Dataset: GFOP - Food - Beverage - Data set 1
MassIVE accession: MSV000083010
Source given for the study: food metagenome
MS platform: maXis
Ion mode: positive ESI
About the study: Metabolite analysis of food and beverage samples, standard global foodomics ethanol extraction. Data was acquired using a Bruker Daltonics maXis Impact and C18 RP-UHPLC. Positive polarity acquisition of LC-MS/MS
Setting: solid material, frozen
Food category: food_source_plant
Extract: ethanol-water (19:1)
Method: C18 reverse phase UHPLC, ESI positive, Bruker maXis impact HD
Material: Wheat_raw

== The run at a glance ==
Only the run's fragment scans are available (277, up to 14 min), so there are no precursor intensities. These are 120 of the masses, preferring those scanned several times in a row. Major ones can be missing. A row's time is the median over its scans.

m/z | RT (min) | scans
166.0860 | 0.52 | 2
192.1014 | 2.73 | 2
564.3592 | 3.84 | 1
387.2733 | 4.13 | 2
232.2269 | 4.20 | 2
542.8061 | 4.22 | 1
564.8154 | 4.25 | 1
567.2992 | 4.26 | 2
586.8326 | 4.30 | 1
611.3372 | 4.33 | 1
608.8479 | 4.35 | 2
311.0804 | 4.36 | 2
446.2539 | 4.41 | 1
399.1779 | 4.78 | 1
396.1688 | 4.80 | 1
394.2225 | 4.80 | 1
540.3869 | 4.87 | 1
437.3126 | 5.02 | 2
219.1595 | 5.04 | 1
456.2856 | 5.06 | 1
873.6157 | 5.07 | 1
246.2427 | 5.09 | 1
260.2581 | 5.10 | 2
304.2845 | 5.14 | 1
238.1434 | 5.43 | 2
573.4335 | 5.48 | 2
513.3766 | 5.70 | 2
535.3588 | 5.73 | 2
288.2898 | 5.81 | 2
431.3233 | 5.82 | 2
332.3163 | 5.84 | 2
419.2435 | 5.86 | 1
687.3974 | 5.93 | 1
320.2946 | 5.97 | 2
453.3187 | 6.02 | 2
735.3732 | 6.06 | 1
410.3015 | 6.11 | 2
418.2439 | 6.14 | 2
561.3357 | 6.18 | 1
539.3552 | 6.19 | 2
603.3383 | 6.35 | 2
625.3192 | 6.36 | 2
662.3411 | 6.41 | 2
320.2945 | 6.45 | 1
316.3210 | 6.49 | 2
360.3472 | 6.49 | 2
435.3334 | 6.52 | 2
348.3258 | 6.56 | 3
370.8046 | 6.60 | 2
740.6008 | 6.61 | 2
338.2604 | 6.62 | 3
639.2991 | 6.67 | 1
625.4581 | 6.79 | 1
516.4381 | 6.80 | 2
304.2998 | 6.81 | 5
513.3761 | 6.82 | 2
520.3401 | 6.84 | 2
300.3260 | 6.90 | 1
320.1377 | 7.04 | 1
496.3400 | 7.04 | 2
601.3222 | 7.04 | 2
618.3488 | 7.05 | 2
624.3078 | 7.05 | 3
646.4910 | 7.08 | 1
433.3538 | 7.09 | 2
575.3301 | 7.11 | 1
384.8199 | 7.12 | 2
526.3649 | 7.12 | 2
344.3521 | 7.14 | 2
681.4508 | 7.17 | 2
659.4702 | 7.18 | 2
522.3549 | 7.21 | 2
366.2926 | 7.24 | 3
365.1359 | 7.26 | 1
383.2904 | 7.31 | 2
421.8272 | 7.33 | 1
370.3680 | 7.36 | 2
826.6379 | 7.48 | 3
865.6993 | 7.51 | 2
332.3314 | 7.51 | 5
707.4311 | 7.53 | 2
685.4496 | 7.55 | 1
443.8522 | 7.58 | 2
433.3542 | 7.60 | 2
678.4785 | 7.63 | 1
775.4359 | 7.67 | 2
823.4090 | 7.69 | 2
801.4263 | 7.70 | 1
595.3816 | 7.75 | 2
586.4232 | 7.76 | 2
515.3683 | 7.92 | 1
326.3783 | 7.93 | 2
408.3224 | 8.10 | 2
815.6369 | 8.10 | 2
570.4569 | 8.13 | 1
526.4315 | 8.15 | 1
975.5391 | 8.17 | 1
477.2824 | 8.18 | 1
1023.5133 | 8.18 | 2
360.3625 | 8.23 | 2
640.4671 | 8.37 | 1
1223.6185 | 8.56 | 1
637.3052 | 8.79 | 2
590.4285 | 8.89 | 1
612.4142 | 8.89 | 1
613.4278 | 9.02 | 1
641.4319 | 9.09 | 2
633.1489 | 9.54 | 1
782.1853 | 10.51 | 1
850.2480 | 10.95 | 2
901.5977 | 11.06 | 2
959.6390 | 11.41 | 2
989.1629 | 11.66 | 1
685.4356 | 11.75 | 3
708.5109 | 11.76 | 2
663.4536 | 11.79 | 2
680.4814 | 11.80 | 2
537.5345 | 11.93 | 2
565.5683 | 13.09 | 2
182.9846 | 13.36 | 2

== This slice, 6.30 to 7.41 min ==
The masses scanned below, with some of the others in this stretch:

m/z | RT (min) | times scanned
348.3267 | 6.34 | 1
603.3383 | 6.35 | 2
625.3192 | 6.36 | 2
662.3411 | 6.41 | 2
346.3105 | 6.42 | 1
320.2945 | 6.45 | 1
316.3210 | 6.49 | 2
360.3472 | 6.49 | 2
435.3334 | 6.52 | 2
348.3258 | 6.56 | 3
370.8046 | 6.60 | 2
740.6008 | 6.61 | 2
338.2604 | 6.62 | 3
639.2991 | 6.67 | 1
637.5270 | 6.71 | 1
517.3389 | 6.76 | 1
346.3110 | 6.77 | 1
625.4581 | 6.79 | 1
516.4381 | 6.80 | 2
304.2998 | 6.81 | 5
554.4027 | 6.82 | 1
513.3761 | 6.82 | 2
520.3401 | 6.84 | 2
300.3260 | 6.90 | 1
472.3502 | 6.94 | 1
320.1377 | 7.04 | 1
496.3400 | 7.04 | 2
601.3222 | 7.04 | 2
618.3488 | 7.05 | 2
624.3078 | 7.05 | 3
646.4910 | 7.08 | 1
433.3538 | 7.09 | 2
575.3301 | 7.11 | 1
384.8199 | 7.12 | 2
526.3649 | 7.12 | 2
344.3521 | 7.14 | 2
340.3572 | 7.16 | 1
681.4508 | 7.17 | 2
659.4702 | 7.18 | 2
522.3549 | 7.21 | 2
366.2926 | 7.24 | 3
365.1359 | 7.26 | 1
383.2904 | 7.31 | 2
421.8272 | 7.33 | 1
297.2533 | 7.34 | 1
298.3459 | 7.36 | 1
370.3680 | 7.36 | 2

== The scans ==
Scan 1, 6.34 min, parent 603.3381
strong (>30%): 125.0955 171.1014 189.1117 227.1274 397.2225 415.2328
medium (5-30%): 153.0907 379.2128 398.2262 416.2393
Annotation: Ion formula probably C30H51O12+.
Peaks:
125.0955 C8H13O+
153.0907 C9H13O2+
171.1014 C9H15O3+
189.1117 C9H17O4+
227.1274 C12H19O4+
379.2128 C21H31O6+
397.2225 C21H33O7+
415.2328 C21H35O8+
416.2393 C21H36O8+•

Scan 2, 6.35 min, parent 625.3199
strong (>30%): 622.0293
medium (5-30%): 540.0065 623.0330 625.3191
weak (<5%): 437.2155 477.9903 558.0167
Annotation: Composition C30H50NaO12+; not identified further. This ion alone may not settle the call. Some main peaks are unassigned, so the spectrum may be mixed.

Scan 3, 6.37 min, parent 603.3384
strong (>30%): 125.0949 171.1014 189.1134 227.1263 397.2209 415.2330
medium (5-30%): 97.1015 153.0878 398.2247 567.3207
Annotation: Ion formula probably C30H51O12+.
Peaks:
97.1015 C7H13+
125.0949 C8H13O+
171.1014 C9H15O3+
227.1263 C12H19O4+
397.2209 C21H33O7+
415.2330 C21H35O8+

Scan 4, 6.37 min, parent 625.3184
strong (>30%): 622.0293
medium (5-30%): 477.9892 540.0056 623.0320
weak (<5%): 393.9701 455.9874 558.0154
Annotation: Composition C30H50NaO12+; not identified further. This ion alone may not settle the call. Some main peaks are unassigned, so the spectrum may be mixed.

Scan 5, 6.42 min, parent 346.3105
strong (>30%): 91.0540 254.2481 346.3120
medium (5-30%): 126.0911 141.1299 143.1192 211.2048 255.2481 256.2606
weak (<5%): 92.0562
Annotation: Likely formula C23H40NO ([M]+, ion C23H40NO+). Class: Benzene and substituted derivatives.
Chance of each structure for C23H40NO [M]+:
0.06 CC(=O)CCCCCCCCCCCC[N+](C)(C)Cc1ccccc1
0.04 CCCCCCCCCCCC(=O)CC[N+](C)(C)Cc1ccccc1 (in silico)
0.03 CCCCCCCCC(=O)CCCCC[N+](C)(C)Cc1ccccc1 (in silico)
0.87 not listed
Peaks:
91.0540 C7H7+
126.0911 C7H12NO+
211.2048 C14H27O+
254.2481 C16H32NO+
346.3120 C23H40NO+ precursor

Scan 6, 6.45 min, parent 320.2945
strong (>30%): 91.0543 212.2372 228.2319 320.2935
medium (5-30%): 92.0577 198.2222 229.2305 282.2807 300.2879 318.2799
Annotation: Likely formula C21H38NO ([M]+, ion C21H38NO+). Class: Benzene and substituted derivatives.
Chance of each structure for C21H38NO [M]+:
0.48 benzyl-(12-hydroxydodecyl)-dimethylazanium, C[N+](C)(CCCCCCCCCCCCO)Cc1ccccc1
0.12 benzyl-(2-hydroxydodecyl)-dimethylazanium, CCCCCCCCCCC(O)C[N+](C)(C)Cc1ccccc1
0.10 benzyl-(11-hydroxydodecyl)-dimethylazanium, CC(O)CCCCCCCCCC[N+](C)(C)Cc1ccccc1
0.30 not listed
Peaks:
91.0543 C7H7+
198.2222 C13H28N+
212.2372 C14H30N+
228.2319 C14H30NO+
320.2935 C21H38NO+ precursor

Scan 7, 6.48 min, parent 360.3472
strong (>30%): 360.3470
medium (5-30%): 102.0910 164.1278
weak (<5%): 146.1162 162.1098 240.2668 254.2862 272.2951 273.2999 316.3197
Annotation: Likely formula C21H46NO3 ([M]+, ion C21H46NO3+). Class: Organonitrogen compounds.
Chance of each structure for C21H46NO3 [M]+:
0.17 CCCCCCCCCCCCCC[N+](C)(CCO)CCOCCO (in silico)
0.83 not listed
Peaks:
102.0910 C5H12NO+
164.1278 C7H18NO3+
240.2668 C16H34N+
272.2951 C17H38NO+
316.3197 C19H42NO2+
360.3470 C21H46NO3+ precursor

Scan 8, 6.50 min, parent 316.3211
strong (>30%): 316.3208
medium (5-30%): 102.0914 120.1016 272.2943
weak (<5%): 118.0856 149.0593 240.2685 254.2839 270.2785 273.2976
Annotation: Likely formula C19H42NO2 ([M]+, ion C19H42NO2+). Class: Organonitrogen compounds.
Chance of each structure for C19H42NO2 [M]+:
0.45 bis(2-hydroxyethyl)-methyl-tetradecylazanium, CCCCCCCCCCCCCC[N+](C)(CCO)CCO
0.55 not listed
Peaks:
102.0914 C5H12NO+
118.0856 C5H12NO2+
120.1016 C5H14NO2+
240.2685 C16H34N+
254.2839 C17H36N+
270.2785 C17H36NO+
272.2943 C17H38NO+
316.3208 C19H42NO2+ precursor

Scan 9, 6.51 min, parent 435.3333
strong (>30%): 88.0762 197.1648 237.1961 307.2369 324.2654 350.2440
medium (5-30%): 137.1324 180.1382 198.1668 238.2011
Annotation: Likely formula C24H42N4O3 ([M+H]+, ion C24H43N4O3+).
Peaks:
88.0762 C4H10NO+
137.1324 C10H17+
180.1382 C11H18NO+
197.1648 C11H21N2O+
237.1961 C14H25N2O+
307.2369 C18H31N2O2+
350.2440 C19H32N3O3+

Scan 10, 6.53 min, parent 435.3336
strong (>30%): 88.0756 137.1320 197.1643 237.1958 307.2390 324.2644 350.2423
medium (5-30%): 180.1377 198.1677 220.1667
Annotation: Likely formula C24H42N4O3 ([M+H]+, ion C24H43N4O3+).
Peaks:
88.0756 C4H10NO+
137.1320 C10H17+
180.1377 C11H18NO+
197.1643 C11H21N2O+
220.1667 C12H20N4+•
237.1958 C14H25N2O+
307.2390 C18H31N2O2+
324.2644 C18H34N3O2+
350.2423 C19H32N3O3+

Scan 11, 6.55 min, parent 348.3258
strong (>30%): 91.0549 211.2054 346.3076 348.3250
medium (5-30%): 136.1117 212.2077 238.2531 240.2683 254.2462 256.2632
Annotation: Likely formula C23H42NO ([M]+, ion C23H42NO+). Class: Benzene and substituted derivatives.
Chance of each structure for C23H42NO [M]+:
0.14 CCCCCCCCCCCCC(O)C[N+](C)(C)Cc1ccccc1 (in silico)
0.04 CCCCCCCCCCCC(O)CC[N+](C)(C)Cc1ccccc1 (in silico)
0.82 not listed
Peaks:
91.0549 C7H7+
136.1117 C9H14N+
211.2054 C14H27O+
238.2531 C16H32N+
240.2683 C16H34N+
254.2462 C16H32NO+
256.2632 C16H34NO+
348.3250 C23H42NO+ precursor

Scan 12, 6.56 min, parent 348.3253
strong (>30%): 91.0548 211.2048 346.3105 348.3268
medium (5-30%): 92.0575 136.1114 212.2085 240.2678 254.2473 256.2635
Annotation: Likely formula C23H42NO ([M]+, ion C23H42NO+). Class: Benzene and substituted derivatives.
Chance of each structure for C23H42NO [M]+:
0.14 CCCCCCCCCCCCC(O)C[N+](C)(C)Cc1ccccc1 (in silico)
0.04 CCCCCCCCCCCC(O)CC[N+](C)(C)Cc1ccccc1 (in silico)
0.82 not listed
Peaks:
91.0548 C7H7+
136.1114 C9H14N+
211.2048 C14H27O+
240.2678 C16H34N+
254.2473 C16H32NO+
256.2635 C16H34NO+
348.3268 C23H42NO+ precursor

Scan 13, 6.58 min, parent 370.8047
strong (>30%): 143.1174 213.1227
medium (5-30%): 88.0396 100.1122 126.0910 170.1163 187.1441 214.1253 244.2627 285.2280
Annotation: Small ions: 100.1122 C6H14N+, 88.0396 C3H6NO2+.

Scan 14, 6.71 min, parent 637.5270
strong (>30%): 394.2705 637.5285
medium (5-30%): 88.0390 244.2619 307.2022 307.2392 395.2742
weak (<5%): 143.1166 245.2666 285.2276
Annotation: Formula candidates: C34H74N2O6P+, score 0.11. Small ions: 88.0390 C3H6NO2+.

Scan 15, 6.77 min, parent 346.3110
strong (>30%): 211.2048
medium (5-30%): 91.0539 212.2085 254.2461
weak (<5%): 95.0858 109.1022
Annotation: Likely formula C23H40NO ([M]+, ion C23H40NO+). Class: Benzene and substituted derivatives.
Chance of each structure for C23H40NO [M]+:
0.17 CCCCCCCCCCC(=O)CCC[N+](C)(C)Cc1ccccc1 (in silico)
0.83 not listed
Peaks:
91.0539 C7H7+
95.0858 C7H11+
211.2048 C14H27O+
254.2461 C16H32NO+

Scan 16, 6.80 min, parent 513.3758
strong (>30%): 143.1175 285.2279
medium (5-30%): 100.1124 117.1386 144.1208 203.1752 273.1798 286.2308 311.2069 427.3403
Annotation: Small ions: 117.1386 C6H17N2+, 100.1124 C6H14N+.

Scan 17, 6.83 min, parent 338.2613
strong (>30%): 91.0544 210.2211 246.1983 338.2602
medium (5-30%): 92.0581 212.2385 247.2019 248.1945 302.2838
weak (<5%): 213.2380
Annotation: Composition C21H37ClN+; not identified further. Class: Benzene and substituted derivatives.
Peaks:
91.0544 C7H7+
210.2211 C14H28N+
246.1983 C14H29ClN+
302.2838 C21H36N+
338.2602 C21H37ClN+ precursor

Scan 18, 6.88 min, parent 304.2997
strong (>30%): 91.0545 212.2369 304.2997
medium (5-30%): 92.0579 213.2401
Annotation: Benzododecinium, CCCCCCCCCCCC[N+](C)(C)Cc1ccccc1 or a close isomer (C21H38N, [M]+).
Peaks:
91.0545 C7H7+
212.2369 C14H30N+
304.2997 C21H38N+ precursor

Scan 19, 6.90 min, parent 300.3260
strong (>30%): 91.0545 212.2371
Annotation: Likely formula C19H41NO ([M+H]+, ion C19H42NO+).
Peaks:
212.2371 C14H30N+

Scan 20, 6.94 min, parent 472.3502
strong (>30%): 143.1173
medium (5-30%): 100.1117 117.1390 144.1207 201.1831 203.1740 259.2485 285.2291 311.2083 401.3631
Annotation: Small ions: 117.1390 C6H17N2+, 100.1117 C6H14N+.

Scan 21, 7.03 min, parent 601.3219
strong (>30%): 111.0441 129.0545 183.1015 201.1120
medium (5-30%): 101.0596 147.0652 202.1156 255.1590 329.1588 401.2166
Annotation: [M+H]+ of C30H48O12, probably (AA-BD)3 cyclic, O=C1CCCCC(=O)OCCCCOC(=O)CCCCC(=O)OCCCCOC(=O)CCCCC(=O)OCCCCO1. Class: Carboxylic acids and derivatives.
Chance of each structure for C30H48O12 [M+H]+:
0.80 (AA-BD)3 cyclic, O=C1CCCCC(=O)OCCCCOC(=O)CCCCC(=O)OCCCCOC(=O)CCCCC(=O)OCCCCO1
0.20 not listed
Peaks:
101.0596 C5H9O2+
111.0441 C6H7O2+
129.0545 C6H9O3+
147.0652 C6H11O4+
183.1015 C10H15O3+
201.1120 C10H17O4+
255.1590 C14H23O4+
329.1588 C16H25O7+
401.2166 C20H33O8+

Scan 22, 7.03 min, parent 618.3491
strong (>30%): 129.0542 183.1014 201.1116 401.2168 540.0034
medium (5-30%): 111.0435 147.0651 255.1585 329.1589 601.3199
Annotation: Elutes with scan 21, and the two masses fit one molecule, C30H48O12, as [M+H]+ there and [M+NH4]+ here. [M+NH4]+ of C30H48O12, probably (AA-BD)3 cyclic, O=C1CCCCC(=O)OCCCCOC(=O)CCCCC(=O)OCCCCOC(=O)CCCCC(=O)OCCCCO1. Class: Carboxylic acids and derivatives.
Chance of each structure for C30H48O12 [M+NH4]+:
0.79 (AA-BD)3 cyclic, O=C1CCCCC(=O)OCCCCOC(=O)CCCCC(=O)OCCCCOC(=O)CCCCC(=O)OCCCCO1
0.21 not listed
Peaks:
111.0435 C6H7O2+
129.0542 C6H9O3+
147.0651 C6H11O4+
183.1014 C10H15O3+
201.1116 C10H17O4+
255.1585 C14H23O4+
329.1589 C16H25O7+
401.2168 C20H33O8+
601.3199 C30H49O12+

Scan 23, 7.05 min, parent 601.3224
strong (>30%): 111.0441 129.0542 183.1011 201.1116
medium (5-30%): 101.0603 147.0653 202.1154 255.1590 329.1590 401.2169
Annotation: [M+H]+ of C30H48O12, probably (AA-BD)3 cyclic, O=C1CCCCC(=O)OCCCCOC(=O)CCCCC(=O)OCCCCOC(=O)CCCCC(=O)OCCCCO1. Class: Carboxylic acids and derivatives.
Chance of each structure for C30H48O12 [M+H]+:
0.81 (AA-BD)3 cyclic, O=C1CCCCC(=O)OCCCCOC(=O)CCCCC(=O)OCCCCOC(=O)CCCCC(=O)OCCCCO1
0.19 not listed
Peaks:
101.0603 C5H9O2+
111.0441 C6H7O2+
129.0542 C6H9O3+
147.0653 C6H11O4+
183.1011 C10H15O3+
201.1116 C10H17O4+
255.1590 C14H23O4+
329.1590 C16H25O7+
401.2169 C20H33O8+

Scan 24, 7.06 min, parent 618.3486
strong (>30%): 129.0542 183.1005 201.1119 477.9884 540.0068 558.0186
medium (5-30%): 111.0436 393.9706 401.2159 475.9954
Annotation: Comes out with scan 21, and together they fit one molecule, C30H48O12, as [M+H]+ there and [M+NH4]+ here. That would make the ion C30H52NO12+.
Chance of each structure for C30H48O12 [M+NH4]+:
0.24 (AA-BD)3 cyclic, O=C1CCCCC(=O)OCCCCOC(=O)CCCCC(=O)OCCCCOC(=O)CCCCC(=O)OCCCCO1
0.76 not listed
Peaks:
111.0436 C6H7O2+
129.0542 C6H9O3+
183.1005 C10H15O3+
201.1119 C10H17O4+
401.2159 C20H33O8+

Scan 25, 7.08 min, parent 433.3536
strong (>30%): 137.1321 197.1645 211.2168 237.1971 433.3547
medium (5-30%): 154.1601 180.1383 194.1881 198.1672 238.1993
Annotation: Likely formula C25H44N4O2 ([M+H]+, ion C25H45N4O2+).
Peaks:
137.1321 C10H17+
180.1383 C11H18NO+
197.1645 C11H21N2O+
211.2168 C13H27N2+
237.1971 C14H25N2O+
433.3547 C25H45N4O2+ precursor

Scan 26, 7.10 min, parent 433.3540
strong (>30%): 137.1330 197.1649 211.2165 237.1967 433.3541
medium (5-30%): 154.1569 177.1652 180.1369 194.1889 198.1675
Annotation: Likely formula C25H44N4O2 ([M+H]+, ion C25H45N4O2+).
Peaks:
137.1330 C10H17+
194.1889 C13H24N+
197.1649 C11H21N2O+
211.2165 C13H27N2+
237.1967 C14H25N2O+
433.3541 C25H45N4O2+ precursor

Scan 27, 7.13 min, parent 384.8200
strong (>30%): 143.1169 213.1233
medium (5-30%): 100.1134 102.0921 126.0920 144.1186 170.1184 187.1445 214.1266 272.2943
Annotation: Small ions: 126.0920 C7H12NO+, 102.0921 C5H12NO+.

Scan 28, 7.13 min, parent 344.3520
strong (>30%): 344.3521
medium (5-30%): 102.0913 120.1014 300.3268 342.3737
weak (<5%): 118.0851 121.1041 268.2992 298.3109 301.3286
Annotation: [M]+ of C21H46NO2; a weak lead is hexadecyl-bis(2-hydroxyethyl)-methylazanium, CCCCCCCCCCCCCCCC[N+](C)(CCO)CCO or something close to it. Class: Organonitrogen compounds.
Peaks:
102.0913 C5H12NO+
118.0851 C5H12NO2+
120.1014 C5H14NO2+
268.2992 C18H38N+
298.3109 C19H40NO+
300.3268 C19H42NO+
344.3521 C21H46NO2+ precursor

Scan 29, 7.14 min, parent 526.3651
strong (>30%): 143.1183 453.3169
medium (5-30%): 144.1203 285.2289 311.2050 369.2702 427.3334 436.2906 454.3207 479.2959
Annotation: Small ions: 143.1183 C7H15N2O+.

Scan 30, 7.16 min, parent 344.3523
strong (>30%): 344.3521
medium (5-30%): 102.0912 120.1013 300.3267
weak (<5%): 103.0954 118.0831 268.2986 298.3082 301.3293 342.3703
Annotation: [M]+ of C21H46NO2; a weak lead is hexadecyl-bis(2-hydroxyethyl)-methylazanium, CCCCCCCCCCCCCCCC[N+](C)(CCO)CCO or something close to it.
Peaks:
102.0912 C5H12NO+
120.1013 C5H14NO2+
268.2986 C18H38N+
298.3082 C19H40NO+
300.3267 C19H42NO+
344.3521 C21H46NO2+ precursor

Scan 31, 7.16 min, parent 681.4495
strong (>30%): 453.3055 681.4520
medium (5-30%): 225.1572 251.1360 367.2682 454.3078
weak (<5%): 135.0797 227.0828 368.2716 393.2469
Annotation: Ion formula probably C32H62N6NaO8+.
Peaks:
135.0797 C9H11O+
225.1572 C10H22N2NaO2+
681.4520 C32H62N6NaO8+ precursor

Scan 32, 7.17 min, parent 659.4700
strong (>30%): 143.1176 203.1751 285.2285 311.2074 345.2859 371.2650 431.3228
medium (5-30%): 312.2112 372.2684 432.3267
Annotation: Likely formula C32H62N6O8 ([M+H]+, ion C32H63N6O8+). Class: Organic carbonic acids and derivatives.
Chance of each structure for C32H62N6O8 [M+H]+:
0.21 CC(C)OC(=O)NCCCCCCNC(=O)N(CCCCCCNC(=O)OC(C)C)C(=O)NCCCCCCNC(=O)OC(C)C (in silico)
0.79 not listed
Peaks:
143.1176 C7H15N2O+
203.1751 C10H23N2O2+
285.2285 C14H29N4O2+
345.2859 C17H37N4O3+
371.2650 C18H35N4O4+
431.3228 C21H43N4O5+

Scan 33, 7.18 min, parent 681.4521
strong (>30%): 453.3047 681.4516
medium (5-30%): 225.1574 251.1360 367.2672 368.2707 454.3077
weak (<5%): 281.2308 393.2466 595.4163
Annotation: Appears at about the same time as scan 32, and the two masses fit one molecule, C32H62N6O8, as [M+H]+ there and [M+Na]+ here. That would make the ion C32H62N6NaO8+.
Peaks:
225.1574 C10H22N2NaO2+
681.4516 C32H62N6NaO8+ precursor

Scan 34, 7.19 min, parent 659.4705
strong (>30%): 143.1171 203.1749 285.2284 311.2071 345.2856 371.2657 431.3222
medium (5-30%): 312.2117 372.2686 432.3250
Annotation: Likely formula C32H62N6O8 ([M+H]+, ion C32H63N6O8+). Class: Organic carbonic acids and derivatives.
Chance of each structure for C32H62N6O8 [M+H]+:
0.21 CC(C)OC(=O)NCCCCCCNC(=O)N(CCCCCCNC(=O)OC(C)C)C(=O)NCCCCCCNC(=O)OC(C)C (in silico)
0.79 not listed
Peaks:
143.1171 C7H15N2O+
203.1749 C10H23N2O2+
285.2284 C14H29N4O2+
345.2856 C17H37N4O3+
371.2657 C18H35N4O4+
431.3222 C21H43N4O5+

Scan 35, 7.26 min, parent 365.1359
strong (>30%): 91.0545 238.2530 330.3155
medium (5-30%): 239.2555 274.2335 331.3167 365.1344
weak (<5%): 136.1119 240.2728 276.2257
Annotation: Composition C20H22NaO5+; not identified further. This ion alone may not settle the call. Some main peaks are unassigned, so the spectrum may be mixed.

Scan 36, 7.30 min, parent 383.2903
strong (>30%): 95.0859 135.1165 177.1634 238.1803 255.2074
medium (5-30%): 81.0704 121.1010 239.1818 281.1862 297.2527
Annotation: [M+H]+ of C21H38N2O4; best candidate, uncertain: CC(C)OC(=O)NC1CCC(CC2CCC(NC(=O)OC(C)C)CC2)CC1.
Chance of each structure for C21H38N2O4 [M+H]+:
0.57 CC(C)OC(=O)NC1CCC(CC2CCC(NC(=O)OC(C)C)CC2)CC1
0.06 CCCOC(=O)NC1CCC(CC2CCC(NC(=O)OCCC)CC2)CC1
0.37 not listed
Peaks:
81.0704 C6H9+
95.0859 C7H11+
121.1010 C9H13+
135.1165 C10H15+
177.1634 C13H21+
238.1803 C14H24NO2+
255.2074 C14H27N2O2+
281.1862 C15H25N2O3+
297.2527 C17H33N2O2+

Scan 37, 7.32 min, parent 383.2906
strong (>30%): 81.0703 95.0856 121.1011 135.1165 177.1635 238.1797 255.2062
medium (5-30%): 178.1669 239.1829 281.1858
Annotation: [M+H]+ of C21H38N2O4; best candidate, uncertain: CC(C)OC(=O)NC1CCC(CC2CCC(NC(=O)OC(C)C)CC2)CC1.
Chance of each structure for C21H38N2O4 [M+H]+:
0.57 CC(C)OC(=O)NC1CCC(CC2CCC(NC(=O)OC(C)C)CC2)CC1
0.06 CCCOC(=O)NC1CCC(CC2CCC(NC(=O)OCCC)CC2)CC1
0.37 not listed
Peaks:
81.0703 C6H9+
95.0856 C7H11+
121.1011 C9H13+
135.1165 C10H15+
177.1635 C13H21+
238.1797 C14H24NO2+
255.2062 C14H27N2O2+
281.1858 C15H25N2O3+

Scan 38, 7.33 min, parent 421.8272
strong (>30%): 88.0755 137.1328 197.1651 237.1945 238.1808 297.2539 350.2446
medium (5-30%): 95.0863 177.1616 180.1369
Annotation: Small ions: 137.1328 C10H17+, 95.0863 C7H11+, 88.0755 C4H10NO+.

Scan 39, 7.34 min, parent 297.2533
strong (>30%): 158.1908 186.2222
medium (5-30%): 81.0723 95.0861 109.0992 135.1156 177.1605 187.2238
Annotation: Formula candidates: C17H33N2O2+, score 0.57. If right, neutral C17H32N2O2, [M+H]+. If C17H33N2O2+: peaks explained: 186.2222 C12H28N+, 177.1605 C8H21N2O2+, 158.1908 C10H24N+, 135.1156 C10H15+, 95.0861 C7H11+.

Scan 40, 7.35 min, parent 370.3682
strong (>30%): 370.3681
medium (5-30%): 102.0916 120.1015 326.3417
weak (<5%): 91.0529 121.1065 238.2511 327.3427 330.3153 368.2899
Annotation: [M]+ of C23H48NO2; a weak lead is bis(2-hydroxyethyl)-methyl-[(Z)-octadec-9-enyl]azanium, CCCCCCCCC=CCCCCCCCC[N+](C)(CCO)CCO or something close to it.
Peaks:
102.0916 C5H12NO+
120.1015 C5H14NO2+
238.2511 C16H32N+
326.3417 C21H44NO+
370.3681 C23H48NO2+ precursor

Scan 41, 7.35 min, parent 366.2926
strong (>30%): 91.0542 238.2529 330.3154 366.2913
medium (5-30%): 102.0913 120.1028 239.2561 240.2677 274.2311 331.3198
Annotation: Neutral losses: HCl to 330.3154. Small ions: 91.0542 C7H7+. Possible markers: 91.0542 (benzyl or tropylium).

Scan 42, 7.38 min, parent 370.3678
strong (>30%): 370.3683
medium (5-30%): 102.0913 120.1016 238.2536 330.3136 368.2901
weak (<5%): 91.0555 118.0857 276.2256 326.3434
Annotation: Small ions: 120.1016 C5H14NO2+, 118.0857 C5H12NO2+.

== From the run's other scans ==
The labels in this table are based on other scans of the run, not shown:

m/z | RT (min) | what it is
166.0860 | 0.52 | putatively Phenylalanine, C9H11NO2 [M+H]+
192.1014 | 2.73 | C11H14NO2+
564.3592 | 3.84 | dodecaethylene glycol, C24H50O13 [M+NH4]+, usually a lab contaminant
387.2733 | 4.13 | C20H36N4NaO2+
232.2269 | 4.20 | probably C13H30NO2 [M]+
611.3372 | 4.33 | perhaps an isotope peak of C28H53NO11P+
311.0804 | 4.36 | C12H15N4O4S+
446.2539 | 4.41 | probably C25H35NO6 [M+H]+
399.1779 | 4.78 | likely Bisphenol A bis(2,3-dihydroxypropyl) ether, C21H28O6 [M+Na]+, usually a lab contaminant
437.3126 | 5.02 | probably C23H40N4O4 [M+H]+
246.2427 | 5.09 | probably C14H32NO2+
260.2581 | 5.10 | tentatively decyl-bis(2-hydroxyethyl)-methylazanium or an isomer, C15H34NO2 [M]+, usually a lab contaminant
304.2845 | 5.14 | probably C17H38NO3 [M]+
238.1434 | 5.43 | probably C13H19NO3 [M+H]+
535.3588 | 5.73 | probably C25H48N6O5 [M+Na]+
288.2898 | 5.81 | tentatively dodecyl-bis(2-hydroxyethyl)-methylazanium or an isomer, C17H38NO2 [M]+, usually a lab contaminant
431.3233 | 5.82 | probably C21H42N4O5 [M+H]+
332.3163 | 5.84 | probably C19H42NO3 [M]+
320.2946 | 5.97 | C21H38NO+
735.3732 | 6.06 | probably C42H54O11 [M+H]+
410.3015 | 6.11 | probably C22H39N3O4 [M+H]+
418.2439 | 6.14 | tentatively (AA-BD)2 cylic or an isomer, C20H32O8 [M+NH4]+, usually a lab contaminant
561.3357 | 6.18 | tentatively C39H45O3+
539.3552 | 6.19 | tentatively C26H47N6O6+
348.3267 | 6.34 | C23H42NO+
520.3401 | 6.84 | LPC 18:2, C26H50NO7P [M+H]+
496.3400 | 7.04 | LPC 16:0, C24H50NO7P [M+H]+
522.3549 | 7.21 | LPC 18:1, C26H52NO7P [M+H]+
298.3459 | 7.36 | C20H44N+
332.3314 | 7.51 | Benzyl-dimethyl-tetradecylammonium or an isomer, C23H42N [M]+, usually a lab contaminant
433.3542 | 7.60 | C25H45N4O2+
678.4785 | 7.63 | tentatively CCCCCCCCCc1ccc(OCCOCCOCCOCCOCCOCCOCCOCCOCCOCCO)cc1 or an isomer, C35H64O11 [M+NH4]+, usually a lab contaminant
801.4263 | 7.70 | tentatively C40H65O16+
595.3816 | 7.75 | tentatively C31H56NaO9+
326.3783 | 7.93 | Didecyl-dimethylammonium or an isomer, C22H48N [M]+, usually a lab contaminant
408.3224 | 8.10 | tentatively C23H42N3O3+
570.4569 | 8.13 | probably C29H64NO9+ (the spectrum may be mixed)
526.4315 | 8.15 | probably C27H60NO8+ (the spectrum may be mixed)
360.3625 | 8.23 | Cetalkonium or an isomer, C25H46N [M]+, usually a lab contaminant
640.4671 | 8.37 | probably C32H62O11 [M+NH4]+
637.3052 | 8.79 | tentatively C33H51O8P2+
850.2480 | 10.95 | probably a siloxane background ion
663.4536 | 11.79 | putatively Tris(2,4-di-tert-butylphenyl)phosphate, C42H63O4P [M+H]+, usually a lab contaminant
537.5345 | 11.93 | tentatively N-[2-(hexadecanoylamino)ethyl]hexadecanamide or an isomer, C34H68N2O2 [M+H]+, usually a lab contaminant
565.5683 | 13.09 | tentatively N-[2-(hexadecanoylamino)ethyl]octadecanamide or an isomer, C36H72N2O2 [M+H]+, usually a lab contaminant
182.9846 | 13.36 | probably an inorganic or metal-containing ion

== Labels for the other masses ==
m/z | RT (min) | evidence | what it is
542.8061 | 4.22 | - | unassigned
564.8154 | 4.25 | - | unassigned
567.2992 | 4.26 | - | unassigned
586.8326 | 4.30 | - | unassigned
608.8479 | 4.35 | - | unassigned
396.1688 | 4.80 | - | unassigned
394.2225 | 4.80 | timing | probably [M+NH4]+ of the molecule that gives 399.1779 (likely Bisphenol A bis(2,3-dihydroxypropyl) ether), usually a lab contaminant
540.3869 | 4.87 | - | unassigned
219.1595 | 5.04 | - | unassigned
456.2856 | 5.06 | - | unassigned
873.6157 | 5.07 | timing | probably [2M+H]+ of the molecule that gives 437.3126 (C23H40N4O4)
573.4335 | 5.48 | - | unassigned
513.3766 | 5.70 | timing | probably [M+H]+ of the molecule that gives 535.3588 (C25H48N6O5)
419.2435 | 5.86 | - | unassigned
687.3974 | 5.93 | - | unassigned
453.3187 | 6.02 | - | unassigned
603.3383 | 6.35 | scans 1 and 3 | tentatively C30H51O12+
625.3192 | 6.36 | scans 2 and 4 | probably C30H50NaO12+ (the spectrum may be mixed)
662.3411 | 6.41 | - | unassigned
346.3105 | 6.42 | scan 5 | probably C23H40NO [M]+
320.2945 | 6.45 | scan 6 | probably C21H38NO [M]+
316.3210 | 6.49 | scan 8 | probably C19H42NO2 [M]+
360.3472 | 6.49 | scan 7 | probably C21H46NO3 [M]+
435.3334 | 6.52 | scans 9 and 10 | probably C24H42N4O3 [M+H]+
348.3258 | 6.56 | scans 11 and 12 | probably C23H42NO [M]+
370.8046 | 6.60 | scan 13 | unassigned
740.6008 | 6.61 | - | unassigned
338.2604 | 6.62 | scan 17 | C21H37ClN+
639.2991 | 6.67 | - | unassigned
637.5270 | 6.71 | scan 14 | unassigned
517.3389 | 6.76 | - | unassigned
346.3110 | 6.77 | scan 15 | probably C23H40NO [M]+
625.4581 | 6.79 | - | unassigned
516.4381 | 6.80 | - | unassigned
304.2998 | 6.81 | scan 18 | Benzododecinium or an isomer, C21H38N [M]+, usually a lab contaminant
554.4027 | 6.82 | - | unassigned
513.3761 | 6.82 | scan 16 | unassigned
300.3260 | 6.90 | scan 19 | probably C19H41NO [M+H]+
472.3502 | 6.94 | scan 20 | unassigned
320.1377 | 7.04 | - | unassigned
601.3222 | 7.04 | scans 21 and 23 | likely (AA-BD)3 cyclic, C30H48O12 [M+H]+, usually a lab contaminant
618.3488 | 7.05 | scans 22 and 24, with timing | probably [M+NH4]+ of the molecule that gives 601.3222 (likely (AA-BD)3 cyclic), usually a lab contaminant
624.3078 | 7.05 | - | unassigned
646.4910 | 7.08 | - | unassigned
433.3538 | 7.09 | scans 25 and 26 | probably C25H44N4O2 [M+H]+
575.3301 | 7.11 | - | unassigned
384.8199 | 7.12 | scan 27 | unassigned
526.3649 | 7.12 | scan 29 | unassigned
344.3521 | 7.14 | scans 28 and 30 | tentatively hexadecyl-bis(2-hydroxyethyl)-methylazanium or an isomer, C21H46NO2 [M]+, usually a lab contaminant
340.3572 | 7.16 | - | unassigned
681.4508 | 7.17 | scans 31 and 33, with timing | probably [M+Na]+ of the molecule that gives 659.4702 (C32H62N6O8)
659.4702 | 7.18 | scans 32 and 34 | probably C32H62N6O8 [M+H]+
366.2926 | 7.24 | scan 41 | unassigned
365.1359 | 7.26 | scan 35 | probably C20H22NaO5+ (the spectrum may be mixed)
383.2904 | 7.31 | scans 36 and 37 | tentatively CC(C)OC(=O)NC1CCC(CC2CCC(NC(=O)OC(C)C)CC2)CC1, C21H38N2O4 [M+H]+
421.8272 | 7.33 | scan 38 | unassigned
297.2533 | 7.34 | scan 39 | unassigned
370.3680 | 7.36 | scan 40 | tentatively bis(2-hydroxyethyl)-methyl-[(Z)-octadec-9-enyl]azanium or an isomer, C23H48NO2 [M]+, usually a lab contaminant
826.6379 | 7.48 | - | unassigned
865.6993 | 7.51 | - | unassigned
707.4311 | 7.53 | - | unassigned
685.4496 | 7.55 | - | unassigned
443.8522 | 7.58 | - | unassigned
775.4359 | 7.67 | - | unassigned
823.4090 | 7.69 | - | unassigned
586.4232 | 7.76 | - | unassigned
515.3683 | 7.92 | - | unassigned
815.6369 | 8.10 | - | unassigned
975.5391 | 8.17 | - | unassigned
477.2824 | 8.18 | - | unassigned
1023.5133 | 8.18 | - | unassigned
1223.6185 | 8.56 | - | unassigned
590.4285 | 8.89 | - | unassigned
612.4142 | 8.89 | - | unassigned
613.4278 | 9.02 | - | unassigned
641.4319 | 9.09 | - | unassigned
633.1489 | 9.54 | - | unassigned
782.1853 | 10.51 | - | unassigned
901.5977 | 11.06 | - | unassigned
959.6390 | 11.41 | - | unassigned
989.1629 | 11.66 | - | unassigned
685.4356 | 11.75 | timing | probably [M+Na]+ of the molecule that gives 663.4536 (putatively Tris(2,4-di-tert-butylphenyl)phosphate), usually a lab contaminant
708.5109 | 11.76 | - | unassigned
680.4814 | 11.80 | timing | probably [M+NH4]+ of the molecule that gives 663.4536 (putatively Tris(2,4-di-tert-butylphenyl)phosphate), usually a lab contaminant

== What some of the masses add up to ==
- At 4.78 min, 2 masses probably come from one molecule, likely Bisphenol A bis(2,3-dihydroxypropyl) ether (C21H28O6), usually a lab contaminant: 399.1779 [M+Na]+ and 394.2225 [M+NH4]+.
- At 5.02 min, 2 masses probably come from one molecule, C23H40N4O4: 437.3126 [M+H]+ and 873.6157 [2M+H]+.
- At 5.73 min, 2 masses probably come from one molecule, C25H48N6O5: 535.3588 [M+Na]+ and 513.3766 [M+H]+.
- At 7.04 min, 2 masses probably come from one molecule, likely (AA-BD)3 cyclic (C30H48O12), usually a lab contaminant: 601.3222 [M+H]+ and 618.3488 [M+NH4]+.
- At 7.18 min, 2 masses probably come from one molecule, C32H62N6O8: 659.4702 [M+H]+ and 681.4508 [M+Na]+.
- At 11.79 min, 3 masses probably come from one molecule, putatively Tris(2,4-di-tert-butylphenyl)phosphate (C42H63O4P), usually a lab contaminant: 663.4536 [M+H]+, 685.4356 [M+Na]+ and 680.4814 [M+NH4]+.